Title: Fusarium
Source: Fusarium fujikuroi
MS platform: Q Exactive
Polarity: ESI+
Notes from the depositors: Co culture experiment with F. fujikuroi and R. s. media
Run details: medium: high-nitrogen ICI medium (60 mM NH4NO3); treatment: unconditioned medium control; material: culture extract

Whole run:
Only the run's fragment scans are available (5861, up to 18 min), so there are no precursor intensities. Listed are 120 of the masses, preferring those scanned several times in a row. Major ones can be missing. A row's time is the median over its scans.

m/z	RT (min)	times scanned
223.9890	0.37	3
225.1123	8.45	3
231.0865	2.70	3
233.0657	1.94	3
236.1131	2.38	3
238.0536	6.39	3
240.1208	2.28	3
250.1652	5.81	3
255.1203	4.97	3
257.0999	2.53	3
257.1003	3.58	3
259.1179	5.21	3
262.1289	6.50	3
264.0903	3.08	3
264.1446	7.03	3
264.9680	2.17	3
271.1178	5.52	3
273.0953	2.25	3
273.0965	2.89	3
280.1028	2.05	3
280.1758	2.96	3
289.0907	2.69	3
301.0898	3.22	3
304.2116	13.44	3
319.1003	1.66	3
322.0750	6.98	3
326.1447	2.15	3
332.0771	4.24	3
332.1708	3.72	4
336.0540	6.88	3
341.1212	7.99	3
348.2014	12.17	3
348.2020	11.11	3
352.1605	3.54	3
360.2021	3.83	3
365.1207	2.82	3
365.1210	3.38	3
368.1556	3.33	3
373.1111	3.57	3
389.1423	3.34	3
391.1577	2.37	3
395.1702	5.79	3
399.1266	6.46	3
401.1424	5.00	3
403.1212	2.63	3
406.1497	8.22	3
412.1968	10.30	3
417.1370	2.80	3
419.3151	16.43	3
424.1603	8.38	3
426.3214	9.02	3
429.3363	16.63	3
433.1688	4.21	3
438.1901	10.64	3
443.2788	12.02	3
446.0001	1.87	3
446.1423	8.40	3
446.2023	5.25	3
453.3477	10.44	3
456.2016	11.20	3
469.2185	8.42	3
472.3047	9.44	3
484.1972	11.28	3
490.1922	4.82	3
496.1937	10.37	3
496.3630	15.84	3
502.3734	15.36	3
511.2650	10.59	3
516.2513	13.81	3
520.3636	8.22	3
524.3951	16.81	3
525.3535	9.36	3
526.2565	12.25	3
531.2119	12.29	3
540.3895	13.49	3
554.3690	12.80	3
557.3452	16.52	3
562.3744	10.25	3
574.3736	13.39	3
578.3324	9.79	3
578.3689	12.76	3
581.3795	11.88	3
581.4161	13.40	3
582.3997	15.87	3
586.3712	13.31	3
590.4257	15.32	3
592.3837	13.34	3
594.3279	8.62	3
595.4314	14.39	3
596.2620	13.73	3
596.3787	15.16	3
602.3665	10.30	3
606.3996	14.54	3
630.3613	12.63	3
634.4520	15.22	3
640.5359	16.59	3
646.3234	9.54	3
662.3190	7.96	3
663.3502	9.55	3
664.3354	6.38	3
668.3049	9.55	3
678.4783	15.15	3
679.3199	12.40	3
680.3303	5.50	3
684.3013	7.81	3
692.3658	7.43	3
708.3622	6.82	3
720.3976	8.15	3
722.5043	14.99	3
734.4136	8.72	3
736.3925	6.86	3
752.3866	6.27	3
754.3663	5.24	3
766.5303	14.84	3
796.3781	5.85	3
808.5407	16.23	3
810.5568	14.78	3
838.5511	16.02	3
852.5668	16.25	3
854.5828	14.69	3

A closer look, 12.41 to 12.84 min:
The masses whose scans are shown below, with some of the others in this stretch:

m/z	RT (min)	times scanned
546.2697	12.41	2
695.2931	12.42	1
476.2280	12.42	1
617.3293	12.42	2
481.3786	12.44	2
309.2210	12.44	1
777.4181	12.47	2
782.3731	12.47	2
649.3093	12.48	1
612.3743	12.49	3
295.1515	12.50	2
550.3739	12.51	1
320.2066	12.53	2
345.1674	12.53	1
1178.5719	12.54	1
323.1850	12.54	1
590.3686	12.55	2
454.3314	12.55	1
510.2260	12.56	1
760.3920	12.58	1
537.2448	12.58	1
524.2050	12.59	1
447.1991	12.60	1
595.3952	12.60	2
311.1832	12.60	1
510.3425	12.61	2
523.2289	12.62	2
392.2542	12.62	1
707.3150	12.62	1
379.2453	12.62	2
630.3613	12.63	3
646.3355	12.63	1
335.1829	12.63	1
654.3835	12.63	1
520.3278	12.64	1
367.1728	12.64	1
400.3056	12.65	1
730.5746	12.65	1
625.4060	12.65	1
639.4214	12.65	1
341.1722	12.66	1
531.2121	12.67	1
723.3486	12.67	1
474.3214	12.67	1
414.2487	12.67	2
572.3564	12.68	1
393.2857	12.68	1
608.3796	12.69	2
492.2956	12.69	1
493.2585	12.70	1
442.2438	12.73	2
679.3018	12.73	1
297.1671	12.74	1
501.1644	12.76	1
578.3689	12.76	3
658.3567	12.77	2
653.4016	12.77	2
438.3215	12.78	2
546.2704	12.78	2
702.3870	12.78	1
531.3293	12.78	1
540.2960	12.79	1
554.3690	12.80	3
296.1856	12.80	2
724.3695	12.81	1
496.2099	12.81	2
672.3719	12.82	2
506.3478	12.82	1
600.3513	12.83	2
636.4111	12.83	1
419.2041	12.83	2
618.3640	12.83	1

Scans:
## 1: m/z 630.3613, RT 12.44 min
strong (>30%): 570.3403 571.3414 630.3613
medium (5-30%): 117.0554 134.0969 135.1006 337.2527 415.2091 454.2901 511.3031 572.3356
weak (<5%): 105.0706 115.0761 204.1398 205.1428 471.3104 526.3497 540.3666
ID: Best ion formula, uncertain: C33H53NNaO9+. (p = 0.53).
Peak assignments: m/z 105.0706 C8H9+ | m/z 117.0554 C5H9O3+ | m/z 134.0969 C9H12N+ | m/z 415.2091 C22H32NaO6+ | m/z 511.3031 C29H44NaO6+ | m/z 526.3497 C30H49NNaO5+ | m/z 540.3666 C31H51NNaO5+ (loss of C2H2O4) | m/z 570.3403 C31H49NNaO7+ (loss of C2H4O2) | m/z 630.3613 C33H53NNaO9+ precursor

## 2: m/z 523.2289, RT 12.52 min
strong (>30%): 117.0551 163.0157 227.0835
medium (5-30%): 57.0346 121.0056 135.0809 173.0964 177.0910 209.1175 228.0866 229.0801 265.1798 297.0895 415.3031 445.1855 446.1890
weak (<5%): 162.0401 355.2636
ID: Precursor loses C6H6 to 445.1855. Fragments with one fitting formula: 135.0809 C9H11O+, 117.0551 C5H9O3+. No confident formula. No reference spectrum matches.

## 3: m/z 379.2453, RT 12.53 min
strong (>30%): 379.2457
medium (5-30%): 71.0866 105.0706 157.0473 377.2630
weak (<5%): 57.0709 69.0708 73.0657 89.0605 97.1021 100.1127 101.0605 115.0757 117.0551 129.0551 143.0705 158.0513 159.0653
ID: Fragments with one fitting formula: 129.0551 C6H9O3+, 117.0551 C5H9O3+, 115.0757 C6H11O2+, 105.0706 C8H9+, 101.0605 C5H9O2+, 100.1127 C6H14N+, 97.1021 C7H13+, 89.0605 C4H9O2+, 73.0657 C4H9O+, 69.0708 C5H9+. No confident formula. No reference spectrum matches.

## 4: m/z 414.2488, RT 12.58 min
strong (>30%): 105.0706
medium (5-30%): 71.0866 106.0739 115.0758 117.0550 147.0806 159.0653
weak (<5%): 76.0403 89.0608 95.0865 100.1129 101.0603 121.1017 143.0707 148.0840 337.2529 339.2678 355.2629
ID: Best ion formula, uncertain: C21H36NO7+. Another ion of the same compound would help confirm this. (p = 0.60).
Peak assignments: m/z 71.0866 C5H11+ | m/z 105.0706 C8H9+ | m/z 115.0758 C6H11O2+ | m/z 117.0550 C5H9O3+ | m/z 147.0806 C10H11O+ | m/z 159.0653 C7H11O4+

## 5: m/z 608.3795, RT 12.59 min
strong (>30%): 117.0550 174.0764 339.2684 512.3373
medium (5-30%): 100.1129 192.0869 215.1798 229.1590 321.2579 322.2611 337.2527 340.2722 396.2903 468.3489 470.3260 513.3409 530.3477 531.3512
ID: Likely formula C33H53NO9 ([M+H]+, ion C33H54NO9+). (p = 0.83). Class: Steroids and steroid derivatives.
Peak assignments: m/z 100.1129 C6H14N+ | m/z 117.0550 C5H9O3+ | m/z 174.0764 C7H12NO4+ | m/z 192.0869 C7H14NO5+ | m/z 215.1798 C16H23+ | m/z 229.1590 C16H21O+ | m/z 321.2579 C24H33+ | m/z 337.2527 C24H33O+ | m/z 339.2684 C24H35O+ | m/z 396.2903 C26H38NO2+ | m/z 468.3489 C30H46NO3+ | m/z 470.3260 C29H44NO4+ | m/z 512.3373 C31H46NO5+ | m/z 530.3477 C31H48NO6+ (loss of C2H6O3)

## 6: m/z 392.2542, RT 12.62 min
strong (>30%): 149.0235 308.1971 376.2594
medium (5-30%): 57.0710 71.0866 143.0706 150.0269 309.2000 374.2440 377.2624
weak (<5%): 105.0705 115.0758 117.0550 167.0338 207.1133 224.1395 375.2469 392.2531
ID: Best ion formula, uncertain: C21H34N3O4+. This spectrum alone may not be enough to confirm it.

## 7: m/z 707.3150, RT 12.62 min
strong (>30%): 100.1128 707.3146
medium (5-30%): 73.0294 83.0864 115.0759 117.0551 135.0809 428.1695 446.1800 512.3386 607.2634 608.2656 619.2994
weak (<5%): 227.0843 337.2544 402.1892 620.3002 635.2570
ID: Fragments with one fitting formula: 135.0809 C9H11O+, 117.0551 C5H9O3+, 115.0759 C6H11O2+, 100.1128 C6H14N+, 83.0864 C6H11+, 73.0294 C3H5O2+. Ranked ion formulas (unconfirmed): C36H48N2NaO11+, score 0.09. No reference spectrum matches.

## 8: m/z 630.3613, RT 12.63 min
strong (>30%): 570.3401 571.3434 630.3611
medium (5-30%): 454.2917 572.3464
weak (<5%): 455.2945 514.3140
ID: Best ion formula, uncertain: C33H53NNaO9+. (p = 0.53).
Peak assignments: m/z 570.3401 C31H49NNaO7+ (loss of C2H4O2) | m/z 630.3611 C33H53NNaO9+ precursor

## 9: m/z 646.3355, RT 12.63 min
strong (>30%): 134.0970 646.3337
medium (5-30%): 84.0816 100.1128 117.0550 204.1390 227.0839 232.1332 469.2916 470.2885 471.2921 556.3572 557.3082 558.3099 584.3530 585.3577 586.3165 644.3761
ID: Best ion formula, uncertain: C33H53KNO9+. Another ion of the same compound would help confirm this. (p = 0.68).
Peak assignments: m/z 84.0816 C5H10N+ | m/z 100.1128 C6H14N+ | m/z 117.0550 C5H9O3+ | m/z 134.0970 C9H12N+ | m/z 204.1390 C13H18NO+ | m/z 227.0839 C13H16KO+ | m/z 232.1332 C14H18NO2+ | m/z 469.2916 C24H46KO6+ | m/z 470.2885 C23H45KNO6+ | m/z 471.2921 C32H39O3+ | m/z 557.3082 C27H50KO9+ (loss of C6H3N) | m/z 586.3165 C31H49KNO7+ (loss of C2H4O2) | m/z 646.3337 C33H53KNO9+ precursor

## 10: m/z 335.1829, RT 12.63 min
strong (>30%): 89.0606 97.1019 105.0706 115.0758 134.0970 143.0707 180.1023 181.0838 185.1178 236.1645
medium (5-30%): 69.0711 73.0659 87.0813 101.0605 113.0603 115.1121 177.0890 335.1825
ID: Best ion formula, uncertain: C17H28NaO5+. Another ion of the same compound would help confirm this. (p = 0.71).
Peak assignments: m/z 73.0659 C4H9O+ | m/z 87.0813 C5H11O+ | m/z 97.1019 C7H13+ | m/z 101.0605 C5H9O2+ | m/z 105.0706 C8H9+ | m/z 113.0603 C6H9O2+ | m/z 115.0758 C6H11O2+ | m/z 115.1121 C7H15O+ | m/z 177.0890 C9H14NaO2+ | m/z 181.0838 C8H14NaO3+ | m/z 185.1178 C10H17O3+ | m/z 335.1825 C17H28NaO5+ precursor

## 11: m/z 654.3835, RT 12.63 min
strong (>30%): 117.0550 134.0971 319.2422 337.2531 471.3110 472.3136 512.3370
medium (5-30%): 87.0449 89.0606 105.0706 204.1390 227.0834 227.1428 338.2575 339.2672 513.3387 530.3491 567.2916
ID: Fragments with one fitting formula: 134.0971 C9H12N+, 117.0550 C5H9O3+, 105.0706 C8H9+, 89.0606 C4H9O2+, 87.0449 C4H7O2+. Possible markers: 89.0606 (polyethylene glycol unit). No confident formula. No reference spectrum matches.

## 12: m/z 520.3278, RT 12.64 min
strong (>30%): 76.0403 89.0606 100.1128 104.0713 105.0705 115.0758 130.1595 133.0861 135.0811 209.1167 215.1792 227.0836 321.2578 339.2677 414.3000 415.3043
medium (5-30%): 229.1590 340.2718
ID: Likely formula C29H45NO7 ([M+H]+, ion C29H46NO7+). (p = 0.89). Class: Steroids and steroid derivatives.
Peak assignments: m/z 76.0403 C2H6NO2+ | m/z 100.1128 C6H14N+ | m/z 104.0713 C4H10NO2+ | m/z 105.0705 C8H9+ | m/z 115.0758 C6H11O2+ | m/z 130.1595 C8H20N+ | m/z 135.0811 C9H11O+ | m/z 215.1792 C16H23+ | m/z 229.1590 C16H21O+ | m/z 321.2578 C24H33+ | m/z 339.2677 C24H35O+ | m/z 414.3000 C26H40NO3+

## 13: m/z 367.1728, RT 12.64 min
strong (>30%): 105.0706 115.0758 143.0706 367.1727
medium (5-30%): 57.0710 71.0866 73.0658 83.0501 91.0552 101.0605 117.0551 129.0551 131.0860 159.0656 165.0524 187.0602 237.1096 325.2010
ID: Likely formula C17H28O7 ([M+Na]+, ion C17H28NaO7+). Another ion of the same compound would help confirm this. (p = 0.87).
Peak assignments: m/z 71.0866 C5H11+ | m/z 73.0658 C4H9O+ | m/z 83.0501 C5H7O+ | m/z 91.0552 C7H7+ | m/z 101.0605 C5H9O2+ | m/z 105.0706 C8H9+ | m/z 115.0758 C6H11O2+ | m/z 117.0551 C5H9O3+ | m/z 129.0551 C6H9O3+ | m/z 131.0860 C10H11+ | m/z 159.0656 C7H11O4+ | m/z 165.0524 C7H10NaO3+ | m/z 187.0602 C8H11O5+ | m/z 237.1096 C11H18NaO4+ | m/z 367.1727 C17H28NaO7+ precursor

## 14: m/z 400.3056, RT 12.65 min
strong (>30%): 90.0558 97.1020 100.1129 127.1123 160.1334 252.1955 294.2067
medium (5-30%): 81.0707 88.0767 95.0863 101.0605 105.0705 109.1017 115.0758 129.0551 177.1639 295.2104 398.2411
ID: Ranked ion formulas (unconfirmed): C22H42NO5+, score 0.75. Under C22H42NO5+: fragment formulas: 252.1955 C15H26NO2+, 177.1639 C13H21+, 160.1334 C8H18NO2+, 129.0551 C6H9O3+, 127.1123 C8H15O+, 115.0758 C6H11O2+, 109.1017 C8H13+, 105.0705 C8H9+, 101.0605 C5H9O2+, 100.1129 C6H14N+, 97.1020 C7H13+, 95.0863 C7H11+, 90.0558 C3H8NO2+, 88.0767 C4H10NO+, 81.0707 C6H9+. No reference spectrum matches.

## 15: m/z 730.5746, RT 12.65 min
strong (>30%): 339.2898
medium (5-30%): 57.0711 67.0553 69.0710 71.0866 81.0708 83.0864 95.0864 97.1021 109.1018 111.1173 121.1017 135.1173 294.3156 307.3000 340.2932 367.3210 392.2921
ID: Composition C41H81NO7P+; not identified further. (p = 1.00). Class: Glycerophospholipids.
Peak assignments: m/z 67.0553 C5H7+ | m/z 69.0710 C5H9+ | m/z 71.0866 C5H11+ | m/z 81.0708 C6H9+ | m/z 83.0864 C6H11+ | m/z 95.0864 C7H11+ | m/z 97.1021 C7H13+ | m/z 109.1018 C8H13+ | m/z 111.1173 C8H15+ | m/z 121.1017 C9H13+ | m/z 135.1173 C10H15+ | m/z 294.3156 C20H40N+ | m/z 307.3000 C21H39O+ | m/z 339.2898 C21H39O3+ | m/z 367.3210 C23H43O3+ | m/z 392.2921 C20H43NO4P+

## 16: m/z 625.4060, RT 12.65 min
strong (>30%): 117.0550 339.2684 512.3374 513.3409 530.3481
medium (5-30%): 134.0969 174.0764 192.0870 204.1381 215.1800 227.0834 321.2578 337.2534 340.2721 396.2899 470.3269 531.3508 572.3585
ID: Best ion formula, uncertain: C33H57N2O9+. (p = 0.56).
Peak assignments: m/z 117.0550 C5H9O3+ | m/z 134.0969 C9H12N+ | m/z 174.0764 C7H12NO4+ | m/z 192.0870 C7H14NO5+ | m/z 204.1381 C13H18NO+ | m/z 215.1800 C16H23+ | m/z 321.2578 C24H33+ | m/z 337.2534 C24H33O+ | m/z 339.2684 C24H35O+ | m/z 396.2899 C23H40O5+• | m/z 512.3374 C31H46NO5+ | m/z 530.3481 C31H48NO6+ | m/z 572.3585 C33H50NO7+ (loss of 2 H2O + NH3)

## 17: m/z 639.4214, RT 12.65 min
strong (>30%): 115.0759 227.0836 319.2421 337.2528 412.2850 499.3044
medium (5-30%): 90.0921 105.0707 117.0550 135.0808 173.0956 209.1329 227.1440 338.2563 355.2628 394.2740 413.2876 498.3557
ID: Fragments with one fitting formula: 135.0808 C9H11O+, 117.0550 C5H9O3+, 115.0759 C6H11O2+, 105.0707 C8H9+, 90.0921 C4H12NO+. No confident formula. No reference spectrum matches.

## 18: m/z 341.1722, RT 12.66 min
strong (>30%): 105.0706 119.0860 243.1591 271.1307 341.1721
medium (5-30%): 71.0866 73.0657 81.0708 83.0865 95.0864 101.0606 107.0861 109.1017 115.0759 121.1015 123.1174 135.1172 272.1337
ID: Likely formula C19H26O4 ([M+Na]+, ion C19H26NaO4+). (p = 0.86).
Peak assignments: m/z 71.0866 C5H11+ | m/z 73.0657 C4H9O+ | m/z 81.0708 C6H9+ | m/z 83.0865 C6H11+ | m/z 95.0864 C7H11+ | m/z 101.0606 C5H9O2+ | m/z 105.0706 C8H9+ | m/z 107.0861 C8H11+ | m/z 109.1017 C8H13+ | m/z 115.0759 C6H11O2+ | m/z 119.0860 C9H11+ | m/z 121.1015 C9H13+ | m/z 123.1174 C9H15+ | m/z 135.1172 C10H15+ | m/z 243.1591 C13H23O4+ (loss of C6H3Na) | m/z 271.1307 C15H20NaO3+ (loss of C4H6O) | m/z 341.1721 C19H26NaO4+ precursor

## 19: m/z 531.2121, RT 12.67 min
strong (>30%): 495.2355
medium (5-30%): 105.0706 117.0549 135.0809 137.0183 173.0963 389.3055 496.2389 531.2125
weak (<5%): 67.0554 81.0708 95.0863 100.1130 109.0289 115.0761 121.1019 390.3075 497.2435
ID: Precursor loses HCl to 495.2355. Fragments with one fitting formula: 135.0809 C9H11O+, 117.0549 C5H9O3+, 105.0706 C8H9+. No confident formula. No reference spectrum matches.

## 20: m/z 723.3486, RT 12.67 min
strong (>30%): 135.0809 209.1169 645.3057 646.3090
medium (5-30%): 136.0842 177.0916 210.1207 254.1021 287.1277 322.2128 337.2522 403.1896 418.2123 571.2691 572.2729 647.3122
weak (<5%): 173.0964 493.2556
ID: Precursor loses C6H6 to 645.3057. Fragments with one fitting formula: 135.0809 C9H11O+. Ranked ion formulas (unconfirmed): C39H51N2O11+, score 0.16. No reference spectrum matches.

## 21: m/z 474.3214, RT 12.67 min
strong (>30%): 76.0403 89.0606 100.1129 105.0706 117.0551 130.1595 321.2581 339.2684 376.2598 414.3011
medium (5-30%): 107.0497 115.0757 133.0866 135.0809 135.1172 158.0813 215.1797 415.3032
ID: Best ion formula, uncertain: C28H44NO5+. (p = 0.51).
Peak assignments: m/z 76.0403 C2H6NO2+ | m/z 100.1129 C6H14N+ | m/z 105.0706 C8H9+ | m/z 107.0497 C7H7O+ | m/z 115.0757 C6H11O2+ | m/z 117.0551 C5H9O3+ | m/z 130.1595 C8H20N+ | m/z 135.0809 C9H11O+ | m/z 135.1172 C10H15+ | m/z 158.0813 C7H12NO3+ | m/z 215.1797 C16H23+ | m/z 321.2581 C24H33+ | m/z 339.2684 C24H35O+ | m/z 414.3011 C26H40NO3+ (loss of C2H4O2)

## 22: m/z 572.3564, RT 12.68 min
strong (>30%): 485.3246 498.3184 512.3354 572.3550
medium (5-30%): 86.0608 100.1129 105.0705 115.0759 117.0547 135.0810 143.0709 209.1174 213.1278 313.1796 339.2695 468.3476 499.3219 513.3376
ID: Precursor loses C2H4O2 to 512.3354. Fragments with one fitting formula: 135.0810 C9H11O+, 117.0547 C5H9O3+, 115.0759 C6H11O2+, 105.0705 C8H9+, 100.1129 C6H14N+, 86.0608 C4H8NO+. No confident formula. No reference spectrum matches.

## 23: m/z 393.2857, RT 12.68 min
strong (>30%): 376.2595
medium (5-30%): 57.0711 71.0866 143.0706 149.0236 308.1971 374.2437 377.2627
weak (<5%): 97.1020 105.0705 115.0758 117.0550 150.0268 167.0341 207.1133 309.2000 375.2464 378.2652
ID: Best ion formula, uncertain: C21H37N4O3+. (p = 0.64).
Peak assignments: m/z 71.0866 C5H11+ | m/z 117.0550 C5H9O3+ | m/z 149.0236 C8H5O3+ | m/z 308.1971 C16H26N3O3+ (loss of C5H11N) | m/z 376.2595 C21H34N3O3+ (loss of NH3)
Structure candidates for C21H33N3O3 [M+NH4]+, most likely first: 0.25 CC(C)(C)C(=O)Nc1cc(NC(=O)C(C)(C)C)cc(NC(=O)C(C)(C)C)c1 | 0.75 other

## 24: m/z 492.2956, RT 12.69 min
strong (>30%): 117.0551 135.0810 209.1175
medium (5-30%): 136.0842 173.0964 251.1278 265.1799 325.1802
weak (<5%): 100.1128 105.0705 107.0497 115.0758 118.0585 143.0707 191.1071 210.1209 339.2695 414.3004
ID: Fragments with one fitting formula: 135.0810 C9H11O+, 117.0551 C5H9O3+. No confident formula. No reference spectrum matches.

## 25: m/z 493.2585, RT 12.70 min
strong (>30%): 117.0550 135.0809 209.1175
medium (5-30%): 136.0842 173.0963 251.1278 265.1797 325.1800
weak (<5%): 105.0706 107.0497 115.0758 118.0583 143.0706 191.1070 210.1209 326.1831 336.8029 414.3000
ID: Likely formula C30H36O6 ([M+H]+, ion C30H37O6+). (p = 0.89). Class: Benzene and substituted derivatives.
Peak assignments: m/z 117.0550 C5H9O3+ | m/z 135.0809 C9H11O+ | m/z 173.0963 C12H13O+ | m/z 209.1175 C12H17O3+ | m/z 251.1278 C14H19O4+ | m/z 265.1797 C16H25O3+ | m/z 325.1800 C21H25O3+
Structure candidates for C30H36O6 [M+H]+, most likely first: 0.18 C=C(C)c1ccc(OCC(O)COc2ccc(C(C)(C)c3ccc(OCC(O)CO)cc3)cc2)cc1 (in silico) | 0.82 other

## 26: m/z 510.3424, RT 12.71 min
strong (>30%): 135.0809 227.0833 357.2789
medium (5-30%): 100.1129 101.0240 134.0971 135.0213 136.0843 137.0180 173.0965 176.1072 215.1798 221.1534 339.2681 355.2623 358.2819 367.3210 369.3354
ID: [M+NH4]+ of C28H44O7; probably CC(CCC(=O)O)C1CCC2C3C(O)CC4CC(OC(=O)CCC(=O)O)CCC4(C)C3CCC12C or a near isomer. (p = 0.83). Class: Steroids and steroid derivatives.
Peak assignments: m/z 101.0240 C4H5O3+ | m/z 135.0809 C9H11O+ | m/z 173.0965 C12H13O+ | m/z 176.1072 C11H14NO+ | m/z 215.1798 C16H23+ | m/z 221.1534 C14H21O2+ | m/z 357.2789 C24H37O2+ | m/z 367.3210 C23H43O3+
Structure candidates for C28H44O7 [M+NH4]+, most likely first: 0.25 CC(CCC(=O)O)C1CCC2C3C(O)CC4CC(OC(=O)CCC(=O)O)CCC4(C)C3CCC12C | 0.08 CC(CCC(=O)O)C1CCC2C3CCC4CC(OC(=O)CCC(=O)O)CCC4(C)C3CC(O)C12C | 0.67 other

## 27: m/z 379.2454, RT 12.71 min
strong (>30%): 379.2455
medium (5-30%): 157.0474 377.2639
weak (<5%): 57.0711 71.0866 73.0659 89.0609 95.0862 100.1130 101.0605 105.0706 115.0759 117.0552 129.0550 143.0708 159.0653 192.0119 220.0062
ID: Likely formula C20H36O5 ([M+Na]+, ion C20H36NaO5+). Another ion of the same compound would help confirm this. (p = 0.74).
Peak assignments: m/z 71.0866 C5H11+ | m/z 73.0659 C4H9O+ | m/z 95.0862 C7H11+ | m/z 101.0605 C5H9O2+ | m/z 105.0706 C8H9+ | m/z 115.0759 C6H11O2+ | m/z 117.0552 C5H9O3+ | m/z 129.0550 C6H9O3+ | m/z 157.0474 C5H10NaO4+ | m/z 159.0653 C7H11O4+ | m/z 379.2455 C20H36NaO5+ precursor

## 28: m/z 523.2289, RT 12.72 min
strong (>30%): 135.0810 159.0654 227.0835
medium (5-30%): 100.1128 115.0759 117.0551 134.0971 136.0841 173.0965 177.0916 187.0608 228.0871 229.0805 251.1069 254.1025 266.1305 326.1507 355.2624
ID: Fragments with one fitting formula: 135.0810 C9H11O+, 134.0971 C9H12N+, 117.0551 C5H9O3+, 115.0759 C6H11O2+, 100.1128 C6H14N+. Ranked ion formulas (unconfirmed): C26H39N2O5S2+, score 0.11. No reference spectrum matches.

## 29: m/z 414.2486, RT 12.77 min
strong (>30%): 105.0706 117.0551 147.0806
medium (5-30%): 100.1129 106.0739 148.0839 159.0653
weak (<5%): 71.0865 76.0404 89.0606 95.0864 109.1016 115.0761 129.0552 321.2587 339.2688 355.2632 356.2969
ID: Best ion formula, uncertain: C21H36NO7+. Another ion of the same compound would help confirm this. (p = 0.69).
Peak assignments: m/z 71.0865 C5H11+ | m/z 100.1129 C6H14N+ | m/z 105.0706 C8H9+ | m/z 117.0551 C5H9O3+ | m/z 147.0806 C10H11O+ | m/z 159.0653 C7H11O4+

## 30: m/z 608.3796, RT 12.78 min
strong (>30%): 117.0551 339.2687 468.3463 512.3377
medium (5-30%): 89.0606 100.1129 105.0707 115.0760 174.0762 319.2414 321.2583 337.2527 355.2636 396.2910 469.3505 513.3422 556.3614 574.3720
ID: Likely formula C33H53NO9 ([M+H]+, ion C33H54NO9+). (p = 0.83). Class: Steroids and steroid derivatives.
Peak assignments: m/z 100.1129 C6H14N+ | m/z 105.0707 C8H9+ | m/z 115.0760 C6H11O2+ | m/z 117.0551 C5H9O3+ | m/z 174.0762 C7H12NO4+ | m/z 319.2414 C24H31+ | m/z 321.2583 C24H33+ | m/z 337.2527 C24H33O+ | m/z 339.2687 C24H35O+ | m/z 355.2636 C24H35O2+ | m/z 396.2910 C26H38NO2+ | m/z 512.3377 C31H46NO5+ | m/z 556.3614 C30H52O9+•

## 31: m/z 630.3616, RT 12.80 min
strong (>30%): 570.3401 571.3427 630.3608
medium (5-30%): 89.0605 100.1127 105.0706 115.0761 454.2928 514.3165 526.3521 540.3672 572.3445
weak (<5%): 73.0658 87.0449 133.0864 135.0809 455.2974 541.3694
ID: Best ion formula, uncertain: C33H53NNaO9+. (p = 0.53).
Peak assignments: m/z 73.0658 C4H9O+ | m/z 87.0449 C4H7O2+ | m/z 100.1127 C6H14N+ | m/z 105.0706 C8H9+ | m/z 115.0761 C6H11O2+ | m/z 135.0809 C9H11O+ | m/z 454.2928 C26H41NNaO4+ | m/z 570.3401 C31H49NNaO7+ (loss of C2H4O2) | m/z 630.3608 C33H53NNaO9+ precursor

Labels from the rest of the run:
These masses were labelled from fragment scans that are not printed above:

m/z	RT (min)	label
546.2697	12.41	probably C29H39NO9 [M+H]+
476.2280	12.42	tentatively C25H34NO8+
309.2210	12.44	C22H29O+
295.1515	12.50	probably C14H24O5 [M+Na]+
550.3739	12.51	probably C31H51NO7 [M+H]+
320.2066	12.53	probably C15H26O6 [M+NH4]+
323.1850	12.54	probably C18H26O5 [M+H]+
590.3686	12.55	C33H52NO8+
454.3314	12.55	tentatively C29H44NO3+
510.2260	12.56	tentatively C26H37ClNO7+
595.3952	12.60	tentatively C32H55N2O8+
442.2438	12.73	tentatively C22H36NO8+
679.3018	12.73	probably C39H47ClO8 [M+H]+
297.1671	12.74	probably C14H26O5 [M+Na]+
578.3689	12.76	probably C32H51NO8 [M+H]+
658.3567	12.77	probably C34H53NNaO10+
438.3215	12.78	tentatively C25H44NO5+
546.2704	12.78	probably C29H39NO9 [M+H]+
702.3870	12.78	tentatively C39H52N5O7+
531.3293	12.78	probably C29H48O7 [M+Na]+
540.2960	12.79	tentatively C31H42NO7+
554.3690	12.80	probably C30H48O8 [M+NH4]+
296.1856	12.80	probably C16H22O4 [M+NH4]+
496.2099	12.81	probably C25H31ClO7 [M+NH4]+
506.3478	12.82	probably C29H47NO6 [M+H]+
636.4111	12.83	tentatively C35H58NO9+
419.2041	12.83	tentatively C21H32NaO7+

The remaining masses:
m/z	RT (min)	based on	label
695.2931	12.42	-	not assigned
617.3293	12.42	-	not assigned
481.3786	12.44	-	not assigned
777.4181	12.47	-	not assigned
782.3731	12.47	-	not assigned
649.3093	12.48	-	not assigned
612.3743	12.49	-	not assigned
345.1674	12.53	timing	probably [M+Na]+ of the molecule that gives 323.1850 (C18H26O5)
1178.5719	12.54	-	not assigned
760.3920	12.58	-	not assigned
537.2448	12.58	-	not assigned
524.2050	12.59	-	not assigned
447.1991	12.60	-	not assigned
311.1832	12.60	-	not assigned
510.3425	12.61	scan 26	likely CC(CCC(=O)O)C1CCC2C3C(O)CC4CC(OC(=O)CCC(=O)O)CCC4(C)C3CCC12C or an isomer, C28H44O7 [M+NH4]+
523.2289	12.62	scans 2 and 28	not assigned
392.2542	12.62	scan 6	tentatively C21H34N3O4+
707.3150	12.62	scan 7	not assigned
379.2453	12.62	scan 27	probably C20H36O5 [M+Na]+
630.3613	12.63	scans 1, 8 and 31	tentatively C33H53NNaO9+
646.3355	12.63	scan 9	tentatively C33H53KNO9+
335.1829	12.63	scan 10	tentatively C17H28NaO5+
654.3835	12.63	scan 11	not assigned
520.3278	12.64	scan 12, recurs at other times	probably C29H45NO7 [M+H]+ (perhaps background, or a peak's tail)
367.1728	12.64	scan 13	probably C17H28O7 [M+Na]+
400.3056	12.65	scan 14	not assigned
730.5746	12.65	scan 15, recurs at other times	C41H81NO7P+ (perhaps background, or a peak's tail)
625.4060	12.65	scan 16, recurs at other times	tentatively C33H57N2O9+ (perhaps background, or a peak's tail)
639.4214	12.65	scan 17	not assigned
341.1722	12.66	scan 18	probably C19H26O4 [M+Na]+
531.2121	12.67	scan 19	not assigned
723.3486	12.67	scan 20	not assigned
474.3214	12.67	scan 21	tentatively C28H44NO5+
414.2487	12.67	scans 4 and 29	tentatively C21H36NO7+
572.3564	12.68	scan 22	not assigned
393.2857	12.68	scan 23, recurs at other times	tentatively C21H37N4O3+ (perhaps background, or a peak's tail)
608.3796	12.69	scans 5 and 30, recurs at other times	probably C33H53NO9 [M+H]+ (perhaps background, or a peak's tail)
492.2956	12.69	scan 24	not assigned
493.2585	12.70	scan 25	probably C30H36O6 [M+H]+
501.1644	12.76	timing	probably [M+Na]+ of the molecule that gives 496.2099 (C25H31ClO7)
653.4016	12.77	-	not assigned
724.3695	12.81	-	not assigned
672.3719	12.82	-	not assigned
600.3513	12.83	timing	probably [M+Na]+ of the molecule that gives 578.3689 (C32H51NO8)
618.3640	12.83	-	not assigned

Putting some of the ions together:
- At 12.54 min, 2 masses probably come from one molecule, C18H26O5: 323.1850 [M+H]+ and 345.1674 [M+Na]+.
- At 12.76 min, 2 masses probably come from one molecule, C32H51NO8: 578.3689 [M+H]+ and 600.3513 [M+Na]+.
- At 12.81 min, 2 masses probably come from one molecule, C25H31ClO7: 496.2099 [M+NH4]+ and 501.1644 [M+Na]+.